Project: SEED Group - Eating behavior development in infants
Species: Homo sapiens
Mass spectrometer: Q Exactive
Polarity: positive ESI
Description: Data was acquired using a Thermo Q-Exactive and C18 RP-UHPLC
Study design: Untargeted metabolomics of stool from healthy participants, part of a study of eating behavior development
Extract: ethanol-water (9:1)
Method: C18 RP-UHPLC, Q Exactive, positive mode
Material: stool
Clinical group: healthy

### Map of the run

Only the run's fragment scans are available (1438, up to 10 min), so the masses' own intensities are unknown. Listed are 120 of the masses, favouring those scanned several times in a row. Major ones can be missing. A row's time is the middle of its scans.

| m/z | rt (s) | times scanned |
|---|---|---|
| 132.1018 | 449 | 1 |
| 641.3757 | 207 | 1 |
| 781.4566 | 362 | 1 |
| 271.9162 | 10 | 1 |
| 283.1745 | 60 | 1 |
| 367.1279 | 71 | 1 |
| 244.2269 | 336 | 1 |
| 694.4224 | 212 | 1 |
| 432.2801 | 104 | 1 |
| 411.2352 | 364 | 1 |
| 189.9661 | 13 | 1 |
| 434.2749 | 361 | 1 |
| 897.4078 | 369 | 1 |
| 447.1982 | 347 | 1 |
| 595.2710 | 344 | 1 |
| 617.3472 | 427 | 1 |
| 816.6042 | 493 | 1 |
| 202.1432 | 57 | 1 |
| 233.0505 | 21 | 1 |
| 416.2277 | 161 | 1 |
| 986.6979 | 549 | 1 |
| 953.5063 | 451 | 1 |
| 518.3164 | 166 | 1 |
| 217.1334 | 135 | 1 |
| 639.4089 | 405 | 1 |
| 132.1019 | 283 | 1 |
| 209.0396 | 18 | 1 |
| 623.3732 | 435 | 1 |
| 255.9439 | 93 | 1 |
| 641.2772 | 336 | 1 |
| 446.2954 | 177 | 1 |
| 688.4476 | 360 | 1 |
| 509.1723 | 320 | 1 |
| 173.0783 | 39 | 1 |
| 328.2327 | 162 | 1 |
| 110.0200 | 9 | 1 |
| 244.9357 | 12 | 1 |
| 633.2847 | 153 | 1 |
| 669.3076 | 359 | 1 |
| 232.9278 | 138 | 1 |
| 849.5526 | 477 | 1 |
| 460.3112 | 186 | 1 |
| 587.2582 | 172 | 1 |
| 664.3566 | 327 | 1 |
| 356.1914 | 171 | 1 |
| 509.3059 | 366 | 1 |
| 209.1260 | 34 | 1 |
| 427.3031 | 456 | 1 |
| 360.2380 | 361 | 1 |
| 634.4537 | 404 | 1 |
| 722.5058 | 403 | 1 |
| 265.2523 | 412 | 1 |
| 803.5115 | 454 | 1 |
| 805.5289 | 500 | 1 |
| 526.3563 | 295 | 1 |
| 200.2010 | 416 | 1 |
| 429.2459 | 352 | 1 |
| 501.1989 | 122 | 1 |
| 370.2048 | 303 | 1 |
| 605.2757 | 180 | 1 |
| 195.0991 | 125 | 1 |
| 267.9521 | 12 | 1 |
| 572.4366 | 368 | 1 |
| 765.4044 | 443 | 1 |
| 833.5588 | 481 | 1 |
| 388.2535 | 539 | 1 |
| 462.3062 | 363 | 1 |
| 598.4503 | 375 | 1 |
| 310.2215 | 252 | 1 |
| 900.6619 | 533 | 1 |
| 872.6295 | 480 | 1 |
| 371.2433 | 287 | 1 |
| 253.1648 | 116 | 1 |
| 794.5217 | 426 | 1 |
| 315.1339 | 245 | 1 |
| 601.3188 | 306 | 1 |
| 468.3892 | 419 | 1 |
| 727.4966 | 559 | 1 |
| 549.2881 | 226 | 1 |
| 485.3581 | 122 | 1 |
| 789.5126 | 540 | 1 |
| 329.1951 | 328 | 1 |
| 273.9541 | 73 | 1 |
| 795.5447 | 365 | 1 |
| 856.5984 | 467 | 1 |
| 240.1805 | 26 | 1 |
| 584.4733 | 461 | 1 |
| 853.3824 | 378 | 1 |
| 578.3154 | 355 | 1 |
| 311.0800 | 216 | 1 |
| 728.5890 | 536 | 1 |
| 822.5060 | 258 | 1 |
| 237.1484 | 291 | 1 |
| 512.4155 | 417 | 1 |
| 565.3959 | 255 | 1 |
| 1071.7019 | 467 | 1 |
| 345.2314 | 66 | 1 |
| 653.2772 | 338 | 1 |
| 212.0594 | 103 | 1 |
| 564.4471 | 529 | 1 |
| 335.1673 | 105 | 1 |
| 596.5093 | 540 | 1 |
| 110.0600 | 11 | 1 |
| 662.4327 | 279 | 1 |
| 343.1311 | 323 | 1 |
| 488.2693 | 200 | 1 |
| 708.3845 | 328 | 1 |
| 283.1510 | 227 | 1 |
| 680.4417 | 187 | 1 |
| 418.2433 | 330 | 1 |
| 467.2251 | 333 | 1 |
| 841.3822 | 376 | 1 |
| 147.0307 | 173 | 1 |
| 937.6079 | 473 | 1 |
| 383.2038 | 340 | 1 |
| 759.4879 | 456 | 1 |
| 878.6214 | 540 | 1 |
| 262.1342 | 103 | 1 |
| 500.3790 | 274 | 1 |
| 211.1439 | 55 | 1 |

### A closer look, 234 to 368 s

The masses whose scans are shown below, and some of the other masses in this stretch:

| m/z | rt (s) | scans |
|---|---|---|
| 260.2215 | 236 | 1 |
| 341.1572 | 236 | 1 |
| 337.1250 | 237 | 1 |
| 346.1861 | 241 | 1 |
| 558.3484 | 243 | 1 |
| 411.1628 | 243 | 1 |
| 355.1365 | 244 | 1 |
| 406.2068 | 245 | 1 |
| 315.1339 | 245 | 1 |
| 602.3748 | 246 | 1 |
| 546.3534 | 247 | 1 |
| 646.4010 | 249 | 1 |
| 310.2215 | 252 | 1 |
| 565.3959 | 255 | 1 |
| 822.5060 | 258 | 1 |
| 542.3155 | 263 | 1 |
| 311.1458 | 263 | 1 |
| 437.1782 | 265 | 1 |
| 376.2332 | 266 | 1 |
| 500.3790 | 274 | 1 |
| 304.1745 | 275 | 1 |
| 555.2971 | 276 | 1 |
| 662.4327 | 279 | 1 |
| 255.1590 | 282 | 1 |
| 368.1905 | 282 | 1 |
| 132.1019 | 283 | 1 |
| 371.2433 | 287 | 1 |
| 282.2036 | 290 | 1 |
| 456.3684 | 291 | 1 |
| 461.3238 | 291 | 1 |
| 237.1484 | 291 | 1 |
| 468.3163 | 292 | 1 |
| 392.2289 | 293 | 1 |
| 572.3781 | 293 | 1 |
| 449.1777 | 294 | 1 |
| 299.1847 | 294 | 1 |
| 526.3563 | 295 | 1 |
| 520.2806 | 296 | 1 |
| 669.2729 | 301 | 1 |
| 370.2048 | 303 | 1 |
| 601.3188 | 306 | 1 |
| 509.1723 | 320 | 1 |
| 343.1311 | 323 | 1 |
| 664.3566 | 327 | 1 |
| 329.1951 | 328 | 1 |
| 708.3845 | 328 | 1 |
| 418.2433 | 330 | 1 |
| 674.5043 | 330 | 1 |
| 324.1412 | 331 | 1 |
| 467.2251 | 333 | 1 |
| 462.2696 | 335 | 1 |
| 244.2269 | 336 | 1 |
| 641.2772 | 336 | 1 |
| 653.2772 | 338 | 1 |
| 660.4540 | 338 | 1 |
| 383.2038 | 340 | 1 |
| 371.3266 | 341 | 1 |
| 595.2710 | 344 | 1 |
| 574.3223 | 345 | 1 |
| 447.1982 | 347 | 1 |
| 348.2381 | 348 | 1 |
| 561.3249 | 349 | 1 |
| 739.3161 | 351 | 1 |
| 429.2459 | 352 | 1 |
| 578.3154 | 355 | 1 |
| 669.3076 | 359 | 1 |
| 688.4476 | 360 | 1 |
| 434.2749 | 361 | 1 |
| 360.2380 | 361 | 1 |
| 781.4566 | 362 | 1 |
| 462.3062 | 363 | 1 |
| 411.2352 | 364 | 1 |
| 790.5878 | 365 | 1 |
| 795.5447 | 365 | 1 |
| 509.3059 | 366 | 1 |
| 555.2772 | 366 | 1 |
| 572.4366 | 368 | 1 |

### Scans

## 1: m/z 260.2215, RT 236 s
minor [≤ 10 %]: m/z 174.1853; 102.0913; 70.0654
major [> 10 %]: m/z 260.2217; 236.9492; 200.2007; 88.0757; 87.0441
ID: C14H30NO3+; most likely C14H29NO3 as [M+H]+. No structure assigned. (p = 0.90).
Structure candidates for C14H29NO3 [M+H]+, most likely first: CCCCCCCCN(CCO)CCOC(C)=O (in silico): 15% | something else: 85%
Fragment ions: 70.0654 = C4H8N+ | 87.0441 = C4H7O2+ | 88.0757 = C4H10NO+ | 102.0913 = C5H12NO+ | 174.1853 = C10H24NO+ loss of C4H6O2 | 200.2007 = C12H26NO+ loss of C2H4O2 | 260.2217 = C14H30NO3+ precursor

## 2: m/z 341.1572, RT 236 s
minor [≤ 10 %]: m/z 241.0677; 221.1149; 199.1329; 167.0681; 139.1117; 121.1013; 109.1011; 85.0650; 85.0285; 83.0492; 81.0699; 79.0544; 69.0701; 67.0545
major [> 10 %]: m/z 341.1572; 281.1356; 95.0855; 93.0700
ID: C15H26NaO7+; most likely C15H26O7 as [M+Na]+. No structure assigned. (p = 0.99).
Fragment ions: 67.0545 = C5H7+ | 69.0701 = C5H9+ | 79.0544 = C6H7+ | 81.0699 = C6H9+ | 83.0492 = C5H7O+ | 85.0285 = C4H5O2+ | 85.0650 = C5H9O+ | 93.0700 = C7H9+ | 95.0855 = C7H11+ | 109.1011 = C8H13+ | 121.1013 = C9H13+ | 139.1117 = C9H15O+ | 167.0681 = C7H12NaO3+ | 199.1329 = C11H19O3+ | 221.1149 = C11H18NaO3+ | 241.0677 = C9H14NaO6+ | 281.1356 = C13H22NaO5+ loss of C2H4O2 | 341.1572 = C15H26NaO7+ precursor

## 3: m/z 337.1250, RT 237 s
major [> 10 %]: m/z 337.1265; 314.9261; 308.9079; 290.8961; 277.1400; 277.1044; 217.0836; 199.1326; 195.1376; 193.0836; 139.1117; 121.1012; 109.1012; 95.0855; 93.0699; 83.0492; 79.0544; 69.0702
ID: C15H22NaO7+; most likely C15H22O7 as [M+Na]+. No structure assigned. (p = 0.94).
Fragment ions: 69.0702 = C5H9+ | 79.0544 = C6H7+ | 83.0492 = C5H7O+ | 93.0699 = C7H9+ | 95.0855 = C7H11+ | 109.1012 = C8H13+ | 121.1012 = C9H13+ | 139.1117 = C9H15O+ | 193.0836 = C9H14NaO3+ | 195.1376 = C12H19O2+ | 199.1326 = C11H19O3+ | 217.0836 = C11H14NaO3+ | 277.1044 = C13H18NaO5+ loss of C2H4O2 | 337.1265 = C15H22NaO7+ precursor

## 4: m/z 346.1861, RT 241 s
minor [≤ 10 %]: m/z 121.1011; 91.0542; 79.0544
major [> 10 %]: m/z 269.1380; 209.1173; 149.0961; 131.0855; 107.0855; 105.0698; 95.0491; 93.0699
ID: C16H28NO7+; most likely C16H24O7 as [M+NH4]+. No structure assigned. (p = 1.00). Class: Carboxylic acids and derivatives.
Fragment ions: 79.0544 = C6H7+ | 91.0542 = C7H7+ | 93.0699 = C7H9+ | 95.0491 = C6H7O+ | 105.0698 = C8H9+ | 107.0855 = C8H11+ | 121.1011 = C9H13+ | 131.0855 = C10H11+ | 149.0961 = C10H13O+ | 209.1173 = C12H17O3+ | 269.1380 = C14H21O5+ loss of C2H7NO2

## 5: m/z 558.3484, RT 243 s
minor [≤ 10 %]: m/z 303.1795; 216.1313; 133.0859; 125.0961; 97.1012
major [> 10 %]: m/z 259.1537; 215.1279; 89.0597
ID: C25H52NO12+; most likely C25H48O12 as [M+NH4]+. No structure assigned. (p = 1.00).
Structure candidates for C25H48O12 [M+NH4]+, most likely first: O=C(O)CCCCCCCC(=O)OCCOCCOCCOCCOCCOCCOCCOCCO (in silico): 13% | O=C(CCCCCCCC(=O)OCCOCCOCCOCCO)OCCOCCOCCOCCO (in silico): 9% | something else: 78%
Fragment ions: 89.0597 = C4H9O2+ | 97.1012 = C7H13+ | 125.0961 = C8H13O+ | 215.1279 = C11H19O4+ | 259.1537 = C13H23O5+ | 303.1795 = C15H27O6+

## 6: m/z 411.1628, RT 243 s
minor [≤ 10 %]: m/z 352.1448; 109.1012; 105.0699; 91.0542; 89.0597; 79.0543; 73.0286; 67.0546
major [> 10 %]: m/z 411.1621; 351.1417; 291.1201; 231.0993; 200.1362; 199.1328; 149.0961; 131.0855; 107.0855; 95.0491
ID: C18H28NaO9+; most likely C18H28O9 as [M+Na]+. No structure assigned. (p = 0.97).
Structure candidates for C18H28O9 [M+Na]+, most likely first: CC(=O)OCC(OC(C)=O)C1(C)CCC(C(C)(COC(C)=O)OC(C)=O)O1: 9% | CC(=O)OCC(C)C(OC(C)=O)C1OC(OC(C)=O)CC(OC(C)=O)C1C: 3% | something else: 88%
Fragment ions: 67.0546 = C5H7+ | 73.0286 = C3H5O2+ | 79.0543 = C6H7+ | 89.0597 = C4H9O2+ | 91.0542 = C7H7+ | 95.0491 = C6H7O+ | 105.0699 = C8H9+ | 107.0855 = C8H11+ | 109.1012 = C8H13+ | 131.0855 = C10H11+ | 149.0961 = C10H13O+ | 199.1328 = C11H19O3+ | 231.0993 = C12H16NaO3+ | 291.1201 = C14H20NaO5+ | 351.1417 = C16H24NaO7+ loss of C2H4O2 | 411.1621 = C18H28NaO9+ precursor

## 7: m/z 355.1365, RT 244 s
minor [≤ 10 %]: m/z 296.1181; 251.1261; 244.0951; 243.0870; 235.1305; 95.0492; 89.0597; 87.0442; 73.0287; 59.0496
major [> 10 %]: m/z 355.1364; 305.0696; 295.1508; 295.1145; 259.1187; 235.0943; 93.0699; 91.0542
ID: C15H24NaO8+; most likely C15H24O8 as [M+Na]+. No structure assigned. (p = 0.91).
Fragment ions: 59.0496 = C3H7O+ | 73.0287 = C3H5O2+ | 87.0442 = C4H7O2+ | 89.0597 = C4H9O2+ | 91.0542 = C7H7+ | 93.0699 = C7H9+ | 95.0492 = C6H7O+ | 235.0943 = C11H16NaO4+ | 235.1305 = C12H20NaO3+ | 243.0870 = C11H15O6+ | 251.1261 = C12H20NaO4+ | 295.1145 = C13H20NaO6+ loss of C2H4O2 | 355.1364 = C15H24NaO8+ precursor

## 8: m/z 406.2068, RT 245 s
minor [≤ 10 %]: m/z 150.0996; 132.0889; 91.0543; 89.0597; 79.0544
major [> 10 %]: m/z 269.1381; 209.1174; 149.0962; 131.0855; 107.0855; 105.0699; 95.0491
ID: Appears at about the same time as scan 6, and together they fit one molecule, C18H28O9, as [M+Na]+ there and [M+NH4]+ here. So this ion is probably C18H32NO9+.
Structure candidates for C18H28O9 [M+NH4]+, most likely first: CC(=O)OCC(OC(C)=O)C1(C)CCC(C(C)(COC(C)=O)OC(C)=O)O1: 11% | something else: 89%
Fragment ions: 79.0544 = C6H7+ | 89.0597 = C4H9O2+ | 91.0543 = C7H7+ | 95.0491 = C6H7O+ | 105.0699 = C8H9+ | 107.0855 = C8H11+ | 131.0855 = C10H11+ | 149.0962 = C10H13O+ | 209.1174 = C12H17O3+ | 269.1381 = C14H21O5+

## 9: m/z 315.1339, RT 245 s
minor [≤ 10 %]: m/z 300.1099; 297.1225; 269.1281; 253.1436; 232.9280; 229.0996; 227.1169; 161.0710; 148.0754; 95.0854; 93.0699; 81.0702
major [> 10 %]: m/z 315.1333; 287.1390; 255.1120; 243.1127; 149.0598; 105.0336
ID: C17H19N2O4+; most likely C17H18N2O4 as [M+H]+. No structure assigned. (p = 0.70).
Fragment ions: 81.0702 = C6H9+ | 93.0699 = C7H9+ | 95.0854 = C7H11+ | 105.0336 = C7H5O+ | 148.0754 = C9H10NO+ | 149.0598 = C9H9O2+ | 161.0710 = C9H9N2O+ | 227.1169 = C14H15N2O+ loss of C3H4O3 | 243.1127 = C14H15N2O2+ loss of C3H4O2 | 255.1120 = C15H15N2O2+ loss of C2H4O2 | 269.1281 = C16H17N2O2+ loss of CH2O2 | 287.1390 = C16H19N2O3+ loss of CO | 297.1225 = C17H17N2O3+ loss of H2O | 315.1333 = C17H19N2O4+ precursor

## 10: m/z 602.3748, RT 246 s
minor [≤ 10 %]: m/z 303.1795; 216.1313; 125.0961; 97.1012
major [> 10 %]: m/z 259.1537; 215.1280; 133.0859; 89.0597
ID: C27H56NO13+; most likely C27H52O13 as [M+NH4]+. No structure assigned. (p = 0.98).
Structure candidates for C27H52O13 [M+NH4]+, most likely first: O=C(O)CCCCCCCC(=O)OCCOCCOCCOCCOCCOCCOCCOCCOCCO (in silico): 15% | O=C(CCCCCCCC(=O)OCCOCCOCCOCCOCCO)OCCOCCOCCOCCO (in silico): 7% | something else: 78%
Fragment ions: 89.0597 = C4H9O2+ | 97.1012 = C7H13+ | 125.0961 = C8H13O+ | 215.1280 = C11H19O4+ | 259.1537 = C13H23O5+ | 303.1795 = C15H27O6+

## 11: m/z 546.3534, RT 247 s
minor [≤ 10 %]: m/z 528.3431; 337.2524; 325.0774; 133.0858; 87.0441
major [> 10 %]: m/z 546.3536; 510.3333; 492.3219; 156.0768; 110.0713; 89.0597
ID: C30H48N3O6+; most likely C30H47N3O6 as [M+H]+. No structure assigned. (p = 0.95).
Structure candidates for C30H47N3O6 [M+H]+, most likely first: His-CA, CC(CCC(=O)NC(Cc1cnc[nH]1)C(=O)O)C1CCC2C3C(O)CC4CC(O)CCC4(C)C3CC(O)C12C: 14% | His-bMCA, CC(CCC(=O)NC(Cc1cnc[nH]1)C(=O)O)C1CCC2C3C(O)C(O)C4CC(O)CCC4(C)C3CCC12C (in silico): 8% | something else: 78%
Fragment ions: 87.0441 = C4H7O2+ | 110.0713 = C5H8N3+ | 156.0768 = C6H10N3O2+ | 337.2524 = C24H33O+ | 492.3219 = C30H42N3O3+ loss of 3 H2O | 510.3333 = C30H44N3O4+ loss of 2 H2O | 528.3431 = C30H46N3O5+ loss of H2O | 546.3536 = C30H48N3O6+ precursor

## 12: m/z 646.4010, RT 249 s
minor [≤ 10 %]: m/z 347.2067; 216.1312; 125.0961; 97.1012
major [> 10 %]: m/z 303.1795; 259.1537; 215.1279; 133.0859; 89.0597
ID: C29H60NO14+; most likely C29H56O14 as [M+NH4]+. No structure assigned. (p = 0.99).
Structure candidates for C29H56O14 [M+NH4]+, most likely first: O=C(O)CCCCCCCC(=O)OCCOCCOCCOCCOCCOCCOCCOCCOCCOCCO (in silico): 16% | something else: 84%
Fragment ions: 89.0597 = C4H9O2+ | 97.1012 = C7H13+ | 125.0961 = C8H13O+ | 215.1279 = C11H19O4+ | 259.1537 = C13H23O5+ | 303.1795 = C15H27O6+ | 347.2067 = C17H31O7+

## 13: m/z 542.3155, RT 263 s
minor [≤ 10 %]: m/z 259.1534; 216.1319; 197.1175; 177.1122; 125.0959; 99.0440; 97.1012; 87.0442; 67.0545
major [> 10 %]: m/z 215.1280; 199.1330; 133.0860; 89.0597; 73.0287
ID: C24H48NO12+; most likely C24H44O12 as [M+NH4]+. No structure assigned. (p = 0.95).
Fragment ions: 67.0545 = C5H7+ | 73.0287 = C3H5O2+ | 87.0442 = C4H7O2+ | 89.0597 = C4H9O2+ | 97.1012 = C7H13+ | 99.0440 = C5H7O2+ | 125.0959 = C8H13O+ | 177.1122 = C8H17O4+ | 197.1175 = C11H17O3+ | 199.1330 = C11H19O3+ | 215.1280 = C11H19O4+ | 259.1534 = C13H23O5+

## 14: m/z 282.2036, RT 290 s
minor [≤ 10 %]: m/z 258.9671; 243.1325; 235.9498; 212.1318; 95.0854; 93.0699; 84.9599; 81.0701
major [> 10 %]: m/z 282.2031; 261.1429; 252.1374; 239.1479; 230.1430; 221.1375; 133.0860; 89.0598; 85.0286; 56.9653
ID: Best ion formula, uncertain: C14H29NNaO3+. This ion alone may not settle the call.

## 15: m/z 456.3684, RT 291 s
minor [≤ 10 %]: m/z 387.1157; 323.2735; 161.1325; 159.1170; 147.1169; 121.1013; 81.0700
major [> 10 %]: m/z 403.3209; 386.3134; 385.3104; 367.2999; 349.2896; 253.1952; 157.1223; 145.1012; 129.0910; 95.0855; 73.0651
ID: Tentatively CC(O)C(O)CCC(C)C1CCC2C3C(O)CC4CC(O)CCC4(C)C3CC(O)C12C or a related isomer (C26H46O5, [M+NH4]+). (p = 0.52).
Structure candidates for C26H46O5 [M+NH4]+, most likely first: CC(O)C(O)CCC(C)C1CCC2C3C(O)CC4CC(O)CCC4(C)C3CC(O)C12C: 22% | CC(CCC(O)CCO)C1CCC2C3C(O)CC4CC(O)CCC4(C)C3CC(O)C12C: 13% | something else: 65%
Fragment ions: 73.0651 = C4H9O+ | 81.0700 = C6H9+ | 95.0855 = C7H11+ | 121.1013 = C9H13+ | 129.0910 = C7H13O2+ | 145.1012 = C11H13+ | 147.1169 = C11H15+ | 157.1223 = C9H17O2+ | 159.1170 = C12H15+ | 161.1325 = C12H17+ | 323.2735 = C24H35+ | 367.2999 = C26H39O+ | 385.3104 = C26H41O2+ | 403.3209 = C26H43O3+ loss of 2 H2O + NH3

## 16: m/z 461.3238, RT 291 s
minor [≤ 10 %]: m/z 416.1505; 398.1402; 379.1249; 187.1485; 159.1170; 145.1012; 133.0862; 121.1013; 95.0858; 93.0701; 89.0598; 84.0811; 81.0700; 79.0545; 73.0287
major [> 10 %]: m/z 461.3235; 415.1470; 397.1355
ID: Elutes with scan 15, and the two masses fit one molecule, C26H46O5, as [M+NH4]+ there and [M+Na]+ here. Without that clue: Best ion formula, uncertain: C28H45O5+. This scan alone may not settle the call.

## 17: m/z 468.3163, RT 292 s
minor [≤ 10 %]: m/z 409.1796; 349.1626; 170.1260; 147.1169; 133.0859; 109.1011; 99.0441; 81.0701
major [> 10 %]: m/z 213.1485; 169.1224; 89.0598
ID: C22H46NO9+; most likely C22H42O9 as [M+NH4]+. No structure assigned. (p = 0.82).
Fragment ions: 81.0701 = C6H9+ | 89.0598 = C4H9O2+ | 99.0441 = C5H7O2+ | 109.1011 = C8H13+ | 147.1169 = C11H15+ | 169.1224 = C10H17O2+ | 213.1485 = C12H21O3+

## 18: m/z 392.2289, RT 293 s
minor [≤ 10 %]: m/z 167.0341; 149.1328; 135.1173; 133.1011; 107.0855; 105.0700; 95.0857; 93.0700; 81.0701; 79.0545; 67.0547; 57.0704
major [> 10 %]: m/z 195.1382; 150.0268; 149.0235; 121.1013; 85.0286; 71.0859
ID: C18H34NO8+; most likely C18H30O8 as [M+NH4]+. No structure assigned. (p = 0.77).
Fragment ions: 57.0704 = C4H9+ | 67.0547 = C5H7+ | 71.0859 = C5H11+ | 79.0545 = C6H7+ | 81.0701 = C6H9+ | 85.0286 = C4H5O2+ | 93.0700 = C7H9+ | 95.0857 = C7H11+ | 105.0700 = C8H9+ | 107.0855 = C8H11+ | 121.1013 = C9H13+ | 135.1173 = C10H15+ | 149.0235 = C8H5O3+ | 149.1328 = C11H17+ | 167.0341 = C8H7O4+ | 195.1382 = C12H19O2+

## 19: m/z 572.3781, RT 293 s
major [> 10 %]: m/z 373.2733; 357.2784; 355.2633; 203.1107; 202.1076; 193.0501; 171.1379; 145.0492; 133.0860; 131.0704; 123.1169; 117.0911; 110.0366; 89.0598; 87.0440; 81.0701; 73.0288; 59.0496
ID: Best ion formula, uncertain: C30H54NO9+. This scan alone may not settle the call. (p = 0.90).
Fragment ions: 59.0496 = C3H7O+ | 73.0288 = C3H5O2+ | 81.0701 = C6H9+ | 87.0440 = C4H7O2+ | 89.0598 = C4H9O2+ | 110.0366 = C6H6O2+• | 117.0911 = C6H13O2+ | 123.1169 = C9H15+ | 131.0704 = C6H11O3+ | 145.0492 = C6H9O4+ | 171.1379 = C10H19O2+ | 193.0501 = C10H9O4+ | 202.1076 = C9H16NO4+

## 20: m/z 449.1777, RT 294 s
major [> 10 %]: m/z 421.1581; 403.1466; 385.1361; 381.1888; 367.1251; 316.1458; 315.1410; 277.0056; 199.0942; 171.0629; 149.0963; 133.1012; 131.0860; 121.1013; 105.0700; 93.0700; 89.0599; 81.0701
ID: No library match. No formula scored well. By mass alone: 149.0963 C10H13O+, 131.0860 C10H11+, 121.1013 C9H13+, 105.0700 C8H9+, 93.0700 C7H9+, 89.0599 C4H9O2+, 81.0701 C6H9+.

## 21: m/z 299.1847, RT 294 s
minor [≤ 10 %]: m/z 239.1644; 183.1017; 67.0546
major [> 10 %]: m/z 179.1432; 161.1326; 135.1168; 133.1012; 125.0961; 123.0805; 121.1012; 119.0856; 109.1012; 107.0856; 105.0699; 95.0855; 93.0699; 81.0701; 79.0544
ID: C16H27O5+; most likely C16H26O5 as [M+H]+. No structure assigned. (p = 0.75).
Fragment ions: 67.0546 = C5H7+ | 79.0544 = C6H7+ | 81.0701 = C6H9+ | 93.0699 = C7H9+ | 95.0855 = C7H11+ | 105.0699 = C8H9+ | 107.0856 = C8H11+ | 109.1012 = C8H13+ | 119.0856 = C9H11+ | 121.1012 = C9H13+ | 123.0805 = C8H11O+ | 125.0961 = C8H13O+ | 135.1168 = C10H15+ | 161.1326 = C12H17+ | 179.1432 = C12H19O+ | 183.1017 = C10H15O3+ | 239.1644 = C14H23O3+ loss of C2H4O2

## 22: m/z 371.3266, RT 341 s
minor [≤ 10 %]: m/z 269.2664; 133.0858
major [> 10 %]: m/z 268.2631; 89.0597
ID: The ion is C21H43N2O3+. (p = 0.99).
Fragment ions: 268.2631 = C17H34NO+

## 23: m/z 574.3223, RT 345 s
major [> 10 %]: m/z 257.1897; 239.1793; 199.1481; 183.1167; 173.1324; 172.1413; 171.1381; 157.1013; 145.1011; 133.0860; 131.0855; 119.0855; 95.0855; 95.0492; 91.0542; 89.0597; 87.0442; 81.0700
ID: C28H48NO11+; most likely C28H44O11 as [M+NH4]+. No structure assigned. (p = 0.90).
Fragment ions: 81.0700 = C6H9+ | 87.0442 = C4H7O2+ | 89.0597 = C4H9O2+ | 91.0542 = C7H7+ | 95.0492 = C6H7O+ | 95.0855 = C7H11+ | 119.0855 = C9H11+ | 131.0855 = C10H11+ | 145.1011 = C11H13+ | 157.1013 = C12H13+ | 171.1381 = C10H19O2+ | 173.1324 = C13H17+ | 183.1167 = C14H15+ | 199.1481 = C15H19+ | 239.1793 = C18H23+ | 257.1897 = C18H25O+

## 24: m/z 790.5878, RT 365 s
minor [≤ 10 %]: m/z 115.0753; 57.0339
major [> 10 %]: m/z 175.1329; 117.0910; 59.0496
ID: [M+NH4]+ of C39H80O14, probably CC(O)COC(C)COC(C)COC(C)COC(C)COC(C)COC(C)COC(C)COC(C)COC(C)COC(C)COC(C)COC(C)CO. (p = 0.77). Class: Organooxygen compounds.
Structure candidates for C39H80O14 [M+NH4]+, most likely first: CC(O)COC(C)COC(C)COC(C)COC(C)COC(C)COC(C)COC(C)COC(C)COC(C)COC(C)COC(C)COC(C)CO: 77% | something else: 23%
Fragment ions: 57.0339 = C3H5O+ | 59.0496 = C3H7O+ | 115.0753 = C6H11O2+ | 117.0910 = C6H13O2+ | 175.1329 = C9H19O3+

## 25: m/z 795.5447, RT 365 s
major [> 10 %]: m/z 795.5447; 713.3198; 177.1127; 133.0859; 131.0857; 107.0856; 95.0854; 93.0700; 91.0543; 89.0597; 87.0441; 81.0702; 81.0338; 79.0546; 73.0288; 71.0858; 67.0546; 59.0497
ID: Elutes with scan 24, and the two masses fit one molecule, C39H80O14, as [M+NH4]+ there and [M+Na]+ here. [M+Na]+ of C39H80O14, probably CC(O)COC(C)COC(C)COC(C)COC(C)COC(C)COC(C)COC(C)COC(C)COC(C)COC(C)COC(C)COC(C)CO. This ion alone may not settle the call. (p = 0.72).
Fragment ions: 59.0497 = C3H7O+ | 67.0546 = C5H7+ | 71.0858 = C5H11+ | 73.0288 = C3H5O2+ | 79.0546 = C6H7+ | 81.0338 = C5H5O+ | 81.0702 = C6H9+ | 87.0441 = C4H7O2+ | 89.0597 = C4H9O2+ | 91.0543 = C7H7+ | 93.0700 = C7H9+ | 95.0854 = C7H11+ | 107.0856 = C8H11+ | 131.0857 = C10H11+ | 177.1127 = C8H17O4+ | 795.5447 = C39H80NaO14+ precursor

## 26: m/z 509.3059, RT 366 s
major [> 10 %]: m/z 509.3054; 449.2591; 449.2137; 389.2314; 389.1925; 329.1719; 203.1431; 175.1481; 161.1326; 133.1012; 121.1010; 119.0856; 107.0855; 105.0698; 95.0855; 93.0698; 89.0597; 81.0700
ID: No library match. No formula scored well. By mass alone: 161.1326 C12H17+, 121.1010 C9H13+, 119.0856 C9H11+, 107.0855 C8H11+, 105.0698 C8H9+, 95.0855 C7H11+, 93.0698 C7H9+, 89.0597 C4H9O2+, 81.0700 C6H9+.

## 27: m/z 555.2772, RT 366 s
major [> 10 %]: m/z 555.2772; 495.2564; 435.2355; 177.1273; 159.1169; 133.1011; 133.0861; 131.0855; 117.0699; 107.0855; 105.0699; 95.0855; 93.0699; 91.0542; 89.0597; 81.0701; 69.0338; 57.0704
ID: Best ion formula, uncertain: C26H44NaO11+. This ion alone may not settle the call. (p = 0.90).
Fragment ions: 57.0704 = C4H9+ | 69.0338 = C4H5O+ | 81.0701 = C6H9+ | 89.0597 = C4H9O2+ | 91.0542 = C7H7+ | 93.0699 = C7H9+ | 95.0855 = C7H11+ | 105.0699 = C8H9+ | 107.0855 = C8H11+ | 117.0699 = C9H9+ | 131.0855 = C10H11+ | 159.1169 = C12H15+ | 177.1273 = C12H17O+ | 435.2355 = C22H36NaO7+ | 495.2564 = C24H40NaO9+ loss of C2H4O2 | 555.2772 = C26H44NaO11+ precursor

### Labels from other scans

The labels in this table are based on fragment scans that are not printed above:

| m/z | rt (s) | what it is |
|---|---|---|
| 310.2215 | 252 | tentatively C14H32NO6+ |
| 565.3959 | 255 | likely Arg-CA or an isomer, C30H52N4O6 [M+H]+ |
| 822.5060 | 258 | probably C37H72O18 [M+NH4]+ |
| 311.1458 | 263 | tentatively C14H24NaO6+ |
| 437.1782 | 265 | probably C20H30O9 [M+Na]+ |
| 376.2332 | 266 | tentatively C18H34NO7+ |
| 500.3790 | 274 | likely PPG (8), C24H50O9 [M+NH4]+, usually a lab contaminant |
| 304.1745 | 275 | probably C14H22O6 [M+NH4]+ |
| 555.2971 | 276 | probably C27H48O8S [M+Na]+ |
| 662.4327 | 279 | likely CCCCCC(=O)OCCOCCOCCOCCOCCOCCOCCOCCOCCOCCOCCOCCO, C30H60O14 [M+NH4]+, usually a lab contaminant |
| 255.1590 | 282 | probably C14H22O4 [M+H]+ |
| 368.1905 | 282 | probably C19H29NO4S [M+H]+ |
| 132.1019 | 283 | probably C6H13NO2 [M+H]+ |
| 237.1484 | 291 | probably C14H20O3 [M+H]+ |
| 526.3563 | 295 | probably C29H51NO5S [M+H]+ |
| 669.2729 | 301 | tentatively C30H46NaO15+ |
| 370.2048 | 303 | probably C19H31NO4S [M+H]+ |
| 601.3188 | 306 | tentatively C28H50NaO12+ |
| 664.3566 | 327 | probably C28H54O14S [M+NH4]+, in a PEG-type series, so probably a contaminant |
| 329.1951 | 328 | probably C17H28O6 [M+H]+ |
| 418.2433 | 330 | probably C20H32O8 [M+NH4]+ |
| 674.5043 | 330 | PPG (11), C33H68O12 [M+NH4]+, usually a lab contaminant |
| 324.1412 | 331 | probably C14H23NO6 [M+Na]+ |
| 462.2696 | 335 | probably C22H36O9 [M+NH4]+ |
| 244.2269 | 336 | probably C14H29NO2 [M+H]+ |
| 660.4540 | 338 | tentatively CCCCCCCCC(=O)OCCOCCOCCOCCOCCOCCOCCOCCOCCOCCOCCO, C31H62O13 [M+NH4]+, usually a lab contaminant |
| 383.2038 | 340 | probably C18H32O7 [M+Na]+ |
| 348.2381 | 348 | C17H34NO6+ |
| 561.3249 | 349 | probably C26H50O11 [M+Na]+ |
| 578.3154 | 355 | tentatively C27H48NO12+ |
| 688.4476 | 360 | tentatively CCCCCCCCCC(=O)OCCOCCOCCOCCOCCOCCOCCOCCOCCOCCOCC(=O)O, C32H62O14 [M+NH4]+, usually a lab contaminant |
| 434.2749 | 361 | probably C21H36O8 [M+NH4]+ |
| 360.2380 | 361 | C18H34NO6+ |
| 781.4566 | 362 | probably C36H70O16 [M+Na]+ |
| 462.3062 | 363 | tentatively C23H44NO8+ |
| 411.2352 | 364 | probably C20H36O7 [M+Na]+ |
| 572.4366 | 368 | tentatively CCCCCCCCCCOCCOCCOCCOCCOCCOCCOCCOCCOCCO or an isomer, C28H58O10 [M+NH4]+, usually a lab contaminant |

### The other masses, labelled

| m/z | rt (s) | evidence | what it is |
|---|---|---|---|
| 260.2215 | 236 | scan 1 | probably C14H29NO3 [M+H]+ |
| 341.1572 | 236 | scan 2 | probably C15H26O7 [M+Na]+ |
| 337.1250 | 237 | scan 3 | probably C15H22O7 [M+Na]+ |
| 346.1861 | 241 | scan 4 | probably C16H24O7 [M+NH4]+ |
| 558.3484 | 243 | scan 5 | probably C25H48O12 [M+NH4]+, in a PEG-type series, so probably a contaminant |
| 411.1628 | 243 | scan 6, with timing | probably [M+Na]+ of the molecule that gives 406.2068 (C18H28O9) |
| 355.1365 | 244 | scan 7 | probably C15H24O8 [M+Na]+ |
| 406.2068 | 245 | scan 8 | probably C18H28O9 [M+NH4]+ |
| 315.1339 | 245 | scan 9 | probably C17H18N2O4 [M+H]+ |
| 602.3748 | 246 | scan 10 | probably C27H52O13 [M+NH4]+, in a PEG-type series, so probably a contaminant |
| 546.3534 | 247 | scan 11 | probably C30H47N3O6 [M+H]+ |
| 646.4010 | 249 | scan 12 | probably C29H56O14 [M+NH4]+, in a PEG-type series, so probably a contaminant |
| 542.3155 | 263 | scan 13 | probably C24H44O12 [M+NH4]+ |
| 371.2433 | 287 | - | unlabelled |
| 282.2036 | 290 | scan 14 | tentatively C14H29NNaO3+ |
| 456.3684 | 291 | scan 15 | tentatively CC(O)C(O)CCC(C)C1CCC2C3C(O)CC4CC(O)CCC4(C)C3CC(O)C12C or an isomer, C26H46O5 [M+NH4]+ |
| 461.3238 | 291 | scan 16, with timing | tentatively C28H45O5+, though it may just be [M+Na]+ of the molecule that gives 456.3684 (C26H46O5) |
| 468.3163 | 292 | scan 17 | probably C22H42O9 [M+NH4]+ |
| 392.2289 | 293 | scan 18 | probably C18H30O8 [M+NH4]+ |
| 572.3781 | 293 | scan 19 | tentatively C30H54NO9+ |
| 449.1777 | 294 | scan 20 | unlabelled |
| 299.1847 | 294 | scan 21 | probably C16H26O5 [M+H]+ |
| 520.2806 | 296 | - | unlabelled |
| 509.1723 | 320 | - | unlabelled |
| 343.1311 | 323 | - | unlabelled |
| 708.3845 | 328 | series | likely an ethoxylated polymer, in a series 44.026 Da apart in neutral mass |
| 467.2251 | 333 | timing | probably [M+Na]+ of the molecule that gives 462.2696 (C22H36O9) |
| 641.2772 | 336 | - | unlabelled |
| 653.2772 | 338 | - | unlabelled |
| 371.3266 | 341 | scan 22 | C21H43N2O3+ |
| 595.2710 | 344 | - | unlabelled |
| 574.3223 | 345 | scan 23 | probably C28H44O11 [M+NH4]+ |
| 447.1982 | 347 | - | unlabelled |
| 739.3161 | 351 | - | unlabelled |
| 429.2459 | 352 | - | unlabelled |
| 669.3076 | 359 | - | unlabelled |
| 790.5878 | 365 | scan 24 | likely CC(O)COC(C)COC(C)COC(C)COC(C)COC(C)COC(C)COC(C)COC(C)COC(C)COC(C)COC(C)COC(C)CO, C39H80O14 [M+NH4]+, usually a lab contaminant |
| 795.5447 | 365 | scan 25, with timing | probably [M+Na]+ of the molecule that gives 790.5878 (C39H80O14), usually a lab contaminant |
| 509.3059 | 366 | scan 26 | unlabelled |
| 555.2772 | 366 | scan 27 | tentatively C26H44NaO11+ |

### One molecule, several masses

- At 245 s, 2 masses probably come from one molecule, C18H28O9: 406.2068 [M+NH4]+ and 411.1628 [M+Na]+.
- At 335 s, 2 masses probably come from one molecule, C22H36O9: 462.2696 [M+NH4]+ and 467.2251 [M+Na]+.
- At 365 s, 2 masses probably come from one molecule, likely CC(O)COC(C)COC(C)COC(C)COC(C)COC(C)COC(C)COC(C)COC(C)COC(C)COC(C)COC(C)COC(C)CO (C39H80O14), usually a lab contaminant: 790.5878 [M+NH4]+ and 795.5447 [M+Na]+.